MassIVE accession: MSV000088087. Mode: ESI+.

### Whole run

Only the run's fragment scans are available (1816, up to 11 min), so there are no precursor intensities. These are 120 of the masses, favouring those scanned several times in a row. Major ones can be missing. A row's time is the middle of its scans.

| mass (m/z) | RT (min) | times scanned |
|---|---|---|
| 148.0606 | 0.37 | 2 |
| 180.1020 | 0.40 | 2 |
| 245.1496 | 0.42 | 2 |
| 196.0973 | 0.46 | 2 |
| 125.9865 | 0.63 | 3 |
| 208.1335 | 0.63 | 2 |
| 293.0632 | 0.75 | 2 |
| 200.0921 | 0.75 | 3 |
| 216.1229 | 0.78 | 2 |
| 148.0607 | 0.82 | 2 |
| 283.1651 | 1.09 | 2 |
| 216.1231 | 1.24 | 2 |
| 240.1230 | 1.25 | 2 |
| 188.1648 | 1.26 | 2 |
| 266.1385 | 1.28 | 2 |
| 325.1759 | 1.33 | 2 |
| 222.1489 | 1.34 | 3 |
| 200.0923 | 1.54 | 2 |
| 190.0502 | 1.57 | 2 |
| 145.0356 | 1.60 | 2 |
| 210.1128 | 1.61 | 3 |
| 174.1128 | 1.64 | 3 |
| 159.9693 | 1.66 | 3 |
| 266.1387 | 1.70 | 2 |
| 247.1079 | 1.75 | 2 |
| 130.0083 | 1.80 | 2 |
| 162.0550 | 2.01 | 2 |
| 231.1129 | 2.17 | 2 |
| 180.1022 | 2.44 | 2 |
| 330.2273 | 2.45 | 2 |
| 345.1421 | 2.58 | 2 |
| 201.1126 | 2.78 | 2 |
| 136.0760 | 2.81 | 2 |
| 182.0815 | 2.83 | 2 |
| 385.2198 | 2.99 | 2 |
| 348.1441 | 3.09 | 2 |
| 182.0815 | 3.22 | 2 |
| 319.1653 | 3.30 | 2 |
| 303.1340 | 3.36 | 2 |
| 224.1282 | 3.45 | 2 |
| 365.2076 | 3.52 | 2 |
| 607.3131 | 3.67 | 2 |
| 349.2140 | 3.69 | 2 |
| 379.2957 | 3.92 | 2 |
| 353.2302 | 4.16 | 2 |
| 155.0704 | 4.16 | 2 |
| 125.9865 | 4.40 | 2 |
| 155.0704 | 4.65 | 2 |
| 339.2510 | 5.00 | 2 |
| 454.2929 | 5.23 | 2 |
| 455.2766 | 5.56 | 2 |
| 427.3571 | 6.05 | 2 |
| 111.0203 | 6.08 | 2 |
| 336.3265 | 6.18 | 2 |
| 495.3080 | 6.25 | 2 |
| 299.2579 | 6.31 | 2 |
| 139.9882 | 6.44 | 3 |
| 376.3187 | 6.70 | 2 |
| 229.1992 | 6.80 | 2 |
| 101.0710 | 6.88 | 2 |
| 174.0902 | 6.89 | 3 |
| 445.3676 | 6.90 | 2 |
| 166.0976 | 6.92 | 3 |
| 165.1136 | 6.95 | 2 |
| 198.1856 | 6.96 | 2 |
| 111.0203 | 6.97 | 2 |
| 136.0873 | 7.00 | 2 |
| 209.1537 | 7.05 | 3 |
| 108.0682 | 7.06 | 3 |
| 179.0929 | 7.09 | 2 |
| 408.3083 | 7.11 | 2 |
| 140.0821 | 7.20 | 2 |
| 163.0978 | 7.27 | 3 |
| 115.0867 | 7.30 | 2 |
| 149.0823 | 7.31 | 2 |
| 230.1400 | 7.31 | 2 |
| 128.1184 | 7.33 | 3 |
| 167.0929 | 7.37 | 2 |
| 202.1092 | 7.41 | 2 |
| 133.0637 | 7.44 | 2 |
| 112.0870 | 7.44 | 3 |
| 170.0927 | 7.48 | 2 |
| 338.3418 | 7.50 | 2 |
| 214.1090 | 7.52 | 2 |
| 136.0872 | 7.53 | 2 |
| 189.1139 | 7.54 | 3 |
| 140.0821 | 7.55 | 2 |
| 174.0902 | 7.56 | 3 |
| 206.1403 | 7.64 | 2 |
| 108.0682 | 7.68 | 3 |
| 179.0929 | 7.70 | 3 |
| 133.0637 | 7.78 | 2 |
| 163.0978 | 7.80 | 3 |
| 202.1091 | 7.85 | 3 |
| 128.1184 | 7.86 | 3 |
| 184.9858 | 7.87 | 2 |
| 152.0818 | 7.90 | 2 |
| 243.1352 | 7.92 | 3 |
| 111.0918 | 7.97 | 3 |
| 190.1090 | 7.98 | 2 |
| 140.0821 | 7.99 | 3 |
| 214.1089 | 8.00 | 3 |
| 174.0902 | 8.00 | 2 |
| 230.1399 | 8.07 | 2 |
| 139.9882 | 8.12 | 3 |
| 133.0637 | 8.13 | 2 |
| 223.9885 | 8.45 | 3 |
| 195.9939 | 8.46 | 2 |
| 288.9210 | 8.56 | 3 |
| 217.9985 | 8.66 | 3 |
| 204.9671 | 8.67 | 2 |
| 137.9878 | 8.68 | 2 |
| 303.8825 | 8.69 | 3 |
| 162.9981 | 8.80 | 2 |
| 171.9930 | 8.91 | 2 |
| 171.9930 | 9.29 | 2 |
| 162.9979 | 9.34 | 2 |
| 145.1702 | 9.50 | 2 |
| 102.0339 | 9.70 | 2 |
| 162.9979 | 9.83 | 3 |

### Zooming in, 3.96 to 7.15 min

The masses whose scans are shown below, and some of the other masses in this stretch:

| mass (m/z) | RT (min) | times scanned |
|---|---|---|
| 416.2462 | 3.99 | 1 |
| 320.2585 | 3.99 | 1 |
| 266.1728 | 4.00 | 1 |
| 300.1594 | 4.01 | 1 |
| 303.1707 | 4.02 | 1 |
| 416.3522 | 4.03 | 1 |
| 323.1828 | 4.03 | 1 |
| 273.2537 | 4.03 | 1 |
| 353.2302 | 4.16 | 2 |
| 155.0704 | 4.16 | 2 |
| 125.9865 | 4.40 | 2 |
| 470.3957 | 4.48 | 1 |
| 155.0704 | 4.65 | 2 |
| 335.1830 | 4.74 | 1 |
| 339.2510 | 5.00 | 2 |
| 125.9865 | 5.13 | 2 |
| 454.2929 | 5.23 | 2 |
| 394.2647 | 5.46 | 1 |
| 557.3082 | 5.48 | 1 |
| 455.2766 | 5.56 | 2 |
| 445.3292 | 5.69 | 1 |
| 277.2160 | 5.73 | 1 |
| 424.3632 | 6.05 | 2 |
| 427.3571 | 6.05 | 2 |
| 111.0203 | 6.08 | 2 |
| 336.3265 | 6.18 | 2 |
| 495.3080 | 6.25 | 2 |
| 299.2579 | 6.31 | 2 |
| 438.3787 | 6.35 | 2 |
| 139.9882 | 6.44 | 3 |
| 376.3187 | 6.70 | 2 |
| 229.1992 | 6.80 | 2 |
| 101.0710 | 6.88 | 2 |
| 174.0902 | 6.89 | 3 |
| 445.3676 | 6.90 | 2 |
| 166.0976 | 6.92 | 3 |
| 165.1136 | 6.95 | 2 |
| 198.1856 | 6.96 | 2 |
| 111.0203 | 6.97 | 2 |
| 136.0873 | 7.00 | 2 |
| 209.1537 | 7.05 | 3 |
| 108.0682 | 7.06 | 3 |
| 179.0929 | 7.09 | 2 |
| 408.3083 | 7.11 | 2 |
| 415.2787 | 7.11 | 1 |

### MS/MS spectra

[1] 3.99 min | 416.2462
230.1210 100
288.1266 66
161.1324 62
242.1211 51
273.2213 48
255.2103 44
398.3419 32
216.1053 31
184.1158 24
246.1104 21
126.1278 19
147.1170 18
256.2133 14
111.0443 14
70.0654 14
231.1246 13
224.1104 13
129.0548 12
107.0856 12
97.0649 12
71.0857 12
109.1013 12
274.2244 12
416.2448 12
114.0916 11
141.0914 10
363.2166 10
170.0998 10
Formula candidates: C21H38NO5S+ 0.75. The first would be C21H37NO5S as [M+H]+. Assuming C21H38NO5S+: fragment formulas: 288.1266 C13H22NO4S+, 273.2213 C19H29O+, 255.2103 C19H27+, 242.1211 C12H20NO2S+, 230.1210 C11H20NO2S+, 224.1104 C12H18NOS+, 216.1053 C10H18NO2S+, 184.1158 C10H18NS+, 170.0998 C9H16NS+, 161.1324 C12H17+, 147.1170 C11H15+, 141.0914 C8H13O2+, 129.0548 C6H9O3+, 126.1278 C8H16N+, 114.0916 C6H12NO+, 111.0443 C6H7O2+, 109.1013 C8H13+, 107.0856 C8H11+, 97.0649 C6H9O+, 71.0857 C5H11+, 70.0654 C4H8N+. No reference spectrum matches.

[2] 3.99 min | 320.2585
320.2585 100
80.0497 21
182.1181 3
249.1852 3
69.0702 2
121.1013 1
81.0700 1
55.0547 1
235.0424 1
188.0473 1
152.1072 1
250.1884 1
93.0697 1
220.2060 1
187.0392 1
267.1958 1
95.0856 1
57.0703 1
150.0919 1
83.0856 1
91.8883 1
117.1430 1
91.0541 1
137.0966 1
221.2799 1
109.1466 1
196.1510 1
Tentatively 15-pyridin-1-ium-1-ylpentadecanoic acid, O=C(O)CCCCCCCCCCCCCC[n+]1ccccc1 or a related isomer (C20H34NO2, [M]+).
Peak assignments: 55.0547: C4H7+ | 57.0703: C4H9+ | 69.0702: C5H9+ | 80.0497: C5H6N+ | 81.0700: C6H9+ | 83.0856: C6H11+ | 93.0697: C7H9+ | 95.0856: C7H11+ | 121.1013: C9H13+ | 150.0919: C9H12NO+ | 152.1072: C9H14NO+ | 182.1181: C10H16NO2+ | 220.2060: C15H26N+ | 249.1852: C16H25O2+ (loss of C4H9N) | 320.2585: C20H34NO2+ (precursor)

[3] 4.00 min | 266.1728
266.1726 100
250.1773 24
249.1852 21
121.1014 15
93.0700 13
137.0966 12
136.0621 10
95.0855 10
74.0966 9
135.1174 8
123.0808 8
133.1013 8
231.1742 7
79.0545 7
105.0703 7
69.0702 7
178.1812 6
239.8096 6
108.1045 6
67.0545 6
Ion C13H25NNaO3+, likely [M+Na]+ of C13H25NO3; structure open. This ion alone may not settle the call.
Peak assignments: 67.0545: C5H7+ | 69.0702: C5H9+ | 74.0966: C4H12N+ | 79.0545: C6H7+ | 93.0700: C7H9+ | 95.0855: C7H11+ | 105.0703: C8H9+ | 121.1014: C9H13+ | 123.0808: C8H11O+ | 133.1013: C10H13+ | 135.1174: C10H15+ | 137.0966: C9H13O+ | 266.1726: C13H25NNaO3+ (precursor)

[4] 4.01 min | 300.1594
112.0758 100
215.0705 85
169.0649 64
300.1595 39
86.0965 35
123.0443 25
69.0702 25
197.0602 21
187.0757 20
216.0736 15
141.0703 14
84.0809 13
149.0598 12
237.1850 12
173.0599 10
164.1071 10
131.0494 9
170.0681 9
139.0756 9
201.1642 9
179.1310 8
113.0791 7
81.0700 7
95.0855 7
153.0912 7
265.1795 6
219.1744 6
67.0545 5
Tentatively O=C(C=CC=CC=Cc1ccc(O)c(O)c1)N1CCCCC1 (C18H21NO3, [M+H]+).
Structure candidates for C18H21NO3 [M+H]+, most likely first: O=C(C=CC=CC=Cc1ccc(O)c(O)c1)N1CCCCC1: 55% | not listed: 45%
Peak assignments: 67.0545: C5H7+ | 69.0702: C5H9+ | 81.0700: C6H9+ | 84.0809: C5H10N+ | 86.0965: C5H12N+ | 95.0855: C7H11+ | 112.0758: C6H10NO+ | 123.0443: C7H7O2+ | 131.0494: C9H7O+ | 139.0756: C8H11O2+ | 141.0703: C11H9+ | 149.0598: C9H9O2+ | 153.0912: C9H13O2+ | 164.1071: C10H14NO+ | 169.0649: C12H9O+ | 173.0599: C11H9O2+ | 187.0757: C12H11O2+ | 197.0602: C13H9O2+ | 201.1642: C15H21+ (loss of C3HNO3) | 215.0705: C13H11O3+ (loss of C5H11N) | 300.1595: C18H22NO3+ (precursor)

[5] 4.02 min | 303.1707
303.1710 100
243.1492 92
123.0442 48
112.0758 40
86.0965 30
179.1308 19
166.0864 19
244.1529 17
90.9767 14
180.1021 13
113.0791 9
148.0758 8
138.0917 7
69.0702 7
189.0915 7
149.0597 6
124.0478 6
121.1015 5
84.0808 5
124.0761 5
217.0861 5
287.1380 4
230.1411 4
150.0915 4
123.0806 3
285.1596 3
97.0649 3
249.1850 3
Ion C17H23N2O3+, likely [M+H]+ of C17H22N2O3; structure open. A better scan would help confirm this.
Structure candidates for C17H22N2O3 [M+H]+, most likely first: CCC1=C(C)C(=O)NC1=Cc1[nH]c(C)c(CCC(=O)O)c1C: 23% | not listed: 77%
Peak assignments: 69.0702: C5H9+ | 84.0808: C5H10N+ | 86.0965: C5H12N+ | 112.0758: C6H10NO+ | 121.1015: C9H13+ | 123.0442: C7H7O2+ | 124.0761: C7H10NO+ | 138.0917: C8H12NO+ | 148.0758: C9H10NO+ | 149.0597: C9H9O2+ | 150.0915: C9H12NO+ | 166.0864: C9H12NO2+ | 179.1308: C11H17NO+• | 180.1021: C10H14NO2+ | 189.0915: C12H13O2+ | 217.0861: C13H13O3+ (loss of C4H10N2) | 243.1492: C15H19N2O+ (loss of C2H4O2) | 303.1710: C17H23N2O3+ (precursor)

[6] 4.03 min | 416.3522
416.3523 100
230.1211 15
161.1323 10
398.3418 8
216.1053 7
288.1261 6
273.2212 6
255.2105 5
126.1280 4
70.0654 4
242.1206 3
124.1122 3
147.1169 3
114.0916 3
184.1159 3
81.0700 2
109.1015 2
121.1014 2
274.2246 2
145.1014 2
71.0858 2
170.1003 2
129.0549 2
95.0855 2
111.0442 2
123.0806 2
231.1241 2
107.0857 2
Tentatively Tomatidine, CC1CCC2(NC1)OC1CC3C4CCC5CC(O)CCC5(C)C4CCC3(C)C1C2C (C27H45NO2, [M+H]+). Likely class: Steroids and steroid derivatives.
Structure candidates for C27H45NO2 [M+H]+, most likely first: Tomatidine, CC1CCC2(NC1)OC1CC3C4CCC5CC(O)CCC5(C)C4CCC3(C)C1C2C: 66% | CC1=C(CCC(C)CN)OC2CC3C4CCC5CC(O)CCC5(C)C4CCC3(C)C12: 4% | COC1CCC2C(CCC3C2CCC2(C)C3CC3OC4(CCC(C)CN4)C(C)C32)C1: 3% | not listed: 27%
Peak assignments: 70.0654: C4H8N+ | 71.0858: C5H11+ | 81.0700: C6H9+ | 95.0855: C7H11+ | 107.0857: C8H11+ | 109.1015: C8H13+ | 111.0442: C6H7O2+ | 114.0916: C6H12NO+ | 121.1014: C9H13+ | 123.0806: C8H11O+ | 124.1122: C8H14N+ | 126.1280: C8H16N+ | 145.1014: C11H13+ | 147.1169: C11H15+ | 161.1323: C12H17+ | 255.2105: C19H27+ | 273.2212: C19H29O+ | 398.3418: C27H44NO+ (loss of H2O) | 416.3523: C27H46NO2+ (precursor)

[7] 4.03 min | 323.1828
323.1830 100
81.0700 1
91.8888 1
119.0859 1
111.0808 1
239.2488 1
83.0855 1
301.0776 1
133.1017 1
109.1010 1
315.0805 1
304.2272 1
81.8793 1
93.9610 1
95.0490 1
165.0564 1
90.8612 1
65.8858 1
Ion formula C16H28NaO5+; adduct and structure open. This ion alone may not settle the call.

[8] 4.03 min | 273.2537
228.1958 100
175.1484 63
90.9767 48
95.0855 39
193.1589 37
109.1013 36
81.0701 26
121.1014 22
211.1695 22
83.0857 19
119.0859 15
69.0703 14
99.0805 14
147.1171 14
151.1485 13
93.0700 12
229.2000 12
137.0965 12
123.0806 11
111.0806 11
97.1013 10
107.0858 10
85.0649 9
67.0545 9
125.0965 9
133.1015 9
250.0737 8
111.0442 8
Precursor loses C2H7N to 228.1958. By mass alone: 151.1485 C11H19+, 109.1013 C8H13+, 99.0805 C6H11O+, 97.1013 C7H13+, 95.0855 C7H11+, 85.0649 C5H9O+, 83.0857 C6H11+, 81.0701 C6H9+, 69.0703 C5H9+, 67.0545 C5H7+. No formula scored well. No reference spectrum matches.

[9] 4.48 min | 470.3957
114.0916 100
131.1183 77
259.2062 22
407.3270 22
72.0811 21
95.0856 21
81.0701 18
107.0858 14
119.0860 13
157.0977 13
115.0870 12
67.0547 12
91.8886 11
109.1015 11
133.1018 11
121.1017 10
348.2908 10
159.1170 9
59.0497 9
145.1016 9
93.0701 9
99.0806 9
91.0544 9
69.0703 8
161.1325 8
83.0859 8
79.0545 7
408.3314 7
Formula candidates: C26H52N3O4+ 0.66. The first would be C26H51N3O4 as [M+H]+. Assuming C26H52N3O4+: fragment formulas: 407.3270 C24H43N2O3+, 161.1325 C12H17+, 159.1170 C12H15+, 157.0977 C7H13N2O2+, 145.1016 C11H13+, 133.1018 C10H13+, 131.1183 C6H15N2O+, 121.1017 C9H13+, 119.0860 C9H11+, 115.0870 C5H11N2O+, 114.0916 C6H12NO+, 109.1015 C8H13+, 107.0858 C8H11+, 99.0806 C6H11O+, 95.0856 C7H11+, 93.0701 C7H9+, 91.0544 C7H7+, 83.0859 C6H11+, 81.0701 C6H9+, 79.0545 C6H7+, 72.0811 C4H10N+, 69.0703 C5H9+, 67.0547 C5H7+, 59.0497 C3H7O+. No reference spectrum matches.

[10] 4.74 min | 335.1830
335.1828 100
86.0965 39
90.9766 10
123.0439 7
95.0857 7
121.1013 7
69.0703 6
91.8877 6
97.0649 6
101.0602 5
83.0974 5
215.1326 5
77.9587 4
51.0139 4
By mass alone: 123.0439 C7H7O2+, 121.1013 C9H13+, 101.0602 C5H9O2+, 97.0649 C6H9O+, 95.0857 C7H11+, 86.0965 C5H12N+, 69.0703 C5H9+. Possible markers: 86.0965 (leucine or isoleucine immonium). No formula scored well. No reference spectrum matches.

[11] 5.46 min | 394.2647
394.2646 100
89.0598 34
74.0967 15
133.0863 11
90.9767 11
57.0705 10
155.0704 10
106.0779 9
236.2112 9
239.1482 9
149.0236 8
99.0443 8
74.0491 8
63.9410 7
By mass alone: 155.0704 C8H11O3+, 133.0863 C6H13O3+, 99.0443 C5H7O2+, 89.0598 C4H9O2+, 74.0967 C4H12N+, 57.0705 C4H9+. Possible markers: 133.0863 (polyethylene glycol unit), 89.0598 (polyethylene glycol unit). No formula scored well. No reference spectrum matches.

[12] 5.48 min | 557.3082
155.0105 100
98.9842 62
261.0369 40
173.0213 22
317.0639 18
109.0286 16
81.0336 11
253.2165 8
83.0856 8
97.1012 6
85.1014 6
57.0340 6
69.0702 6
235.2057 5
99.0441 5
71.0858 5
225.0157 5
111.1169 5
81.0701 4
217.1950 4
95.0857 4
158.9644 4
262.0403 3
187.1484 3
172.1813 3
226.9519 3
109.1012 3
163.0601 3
By mass alone: 109.0286 C6H5O2+, 97.1012 C7H13+, 85.1014 C6H13+, 83.0856 C6H11+, 81.0336 C5H5O+, 69.0702 C5H9+, 57.0340 C3H5O+. Formula candidates: C25H50O11P+ 0.37; C30H46NaO8+ 0.17. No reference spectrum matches.

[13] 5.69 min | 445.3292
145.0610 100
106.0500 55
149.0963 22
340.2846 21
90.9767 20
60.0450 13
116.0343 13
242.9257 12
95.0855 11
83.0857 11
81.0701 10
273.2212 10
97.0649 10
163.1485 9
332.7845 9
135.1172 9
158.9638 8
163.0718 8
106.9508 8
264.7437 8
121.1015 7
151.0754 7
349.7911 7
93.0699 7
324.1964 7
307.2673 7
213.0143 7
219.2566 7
By mass alone: 163.1485 C12H19+, 149.0963 C10H13O+, 145.0610 C5H9N2O3+, 135.1172 C10H15+, 121.1015 C9H13+, 116.0343 C4H6NO3+, 106.0500 C3H8NO3+, 97.0649 C6H9O+, 95.0855 C7H11+, 93.0699 C7H9+, 83.0857 C6H11+, 81.0701 C6H9+, 60.0450 C2H6NO+. No formula scored well. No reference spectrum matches.

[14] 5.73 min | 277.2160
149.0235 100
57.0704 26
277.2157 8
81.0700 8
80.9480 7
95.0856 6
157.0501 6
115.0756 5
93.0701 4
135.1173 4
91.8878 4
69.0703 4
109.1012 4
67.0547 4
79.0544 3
Ion formula C18H29O2+; adduct and structure open. Some main peaks are unassigned, so the spectrum may be mixed.

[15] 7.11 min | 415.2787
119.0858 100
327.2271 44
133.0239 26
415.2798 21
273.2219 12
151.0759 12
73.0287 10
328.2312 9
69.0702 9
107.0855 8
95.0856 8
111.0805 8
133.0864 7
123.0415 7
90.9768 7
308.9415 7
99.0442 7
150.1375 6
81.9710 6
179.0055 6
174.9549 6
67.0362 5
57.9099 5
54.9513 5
By mass alone: 151.0759 C9H11O2+, 133.0864 C6H13O3+, 119.0858 C9H11+, 111.0805 C7H11O+, 107.0855 C8H11+, 99.0442 C5H7O2+, 95.0856 C7H11+, 73.0287 C3H5O2+, 69.0702 C5H9+. No formula scored well. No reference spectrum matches.

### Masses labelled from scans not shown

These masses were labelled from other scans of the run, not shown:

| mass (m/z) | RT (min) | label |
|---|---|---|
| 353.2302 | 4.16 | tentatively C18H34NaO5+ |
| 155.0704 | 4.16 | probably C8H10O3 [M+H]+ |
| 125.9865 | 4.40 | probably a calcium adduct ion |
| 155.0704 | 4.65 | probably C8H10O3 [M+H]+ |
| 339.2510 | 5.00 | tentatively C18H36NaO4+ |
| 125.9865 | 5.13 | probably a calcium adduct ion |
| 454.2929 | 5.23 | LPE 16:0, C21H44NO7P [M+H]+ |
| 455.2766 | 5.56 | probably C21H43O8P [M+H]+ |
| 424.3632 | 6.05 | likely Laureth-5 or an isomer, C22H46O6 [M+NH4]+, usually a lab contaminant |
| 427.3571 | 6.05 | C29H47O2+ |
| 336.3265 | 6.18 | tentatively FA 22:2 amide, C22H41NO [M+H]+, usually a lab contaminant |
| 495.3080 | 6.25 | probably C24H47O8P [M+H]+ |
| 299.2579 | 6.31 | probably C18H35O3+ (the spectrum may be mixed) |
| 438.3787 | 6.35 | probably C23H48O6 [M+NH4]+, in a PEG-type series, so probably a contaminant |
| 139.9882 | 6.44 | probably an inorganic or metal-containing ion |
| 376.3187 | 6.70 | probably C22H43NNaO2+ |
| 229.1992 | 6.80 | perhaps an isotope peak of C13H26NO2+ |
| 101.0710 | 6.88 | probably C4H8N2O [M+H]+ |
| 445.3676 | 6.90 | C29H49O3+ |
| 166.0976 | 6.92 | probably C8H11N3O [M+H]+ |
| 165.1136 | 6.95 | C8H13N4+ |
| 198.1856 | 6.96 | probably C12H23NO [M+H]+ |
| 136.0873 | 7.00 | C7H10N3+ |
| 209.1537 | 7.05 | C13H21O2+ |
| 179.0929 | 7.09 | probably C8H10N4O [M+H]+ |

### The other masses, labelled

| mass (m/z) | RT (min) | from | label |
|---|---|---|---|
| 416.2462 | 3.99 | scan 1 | unknown |
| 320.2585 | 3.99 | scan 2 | tentatively 15-pyridin-1-ium-1-ylpentadecanoic acid or an isomer, C20H34NO2 [M]+ |
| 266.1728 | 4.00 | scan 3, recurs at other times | probably C13H25NO3 [M+Na]+ (perhaps background, or a peak's tail) |
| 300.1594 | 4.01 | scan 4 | tentatively O=C(C=CC=CC=Cc1ccc(O)c(O)c1)N1CCCCC1, C18H21NO3 [M+H]+ |
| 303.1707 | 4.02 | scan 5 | probably C17H22N2O3 [M+H]+ |
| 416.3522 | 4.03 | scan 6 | tentatively Tomatidine, C27H45NO2 [M+H]+ |
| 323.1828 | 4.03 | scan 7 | probably C16H28NaO5+ |
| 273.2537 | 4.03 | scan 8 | unknown |
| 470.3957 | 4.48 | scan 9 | unknown |
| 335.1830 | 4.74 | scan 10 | unknown |
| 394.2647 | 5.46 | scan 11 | unknown |
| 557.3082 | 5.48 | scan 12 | unknown |
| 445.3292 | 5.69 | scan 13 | unknown |
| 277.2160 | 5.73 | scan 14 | probably C18H29O2+ (the spectrum may be mixed) |
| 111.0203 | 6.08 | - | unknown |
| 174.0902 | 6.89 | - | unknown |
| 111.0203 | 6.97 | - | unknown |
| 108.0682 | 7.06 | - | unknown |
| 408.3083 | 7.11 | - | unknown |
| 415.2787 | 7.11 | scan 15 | unknown |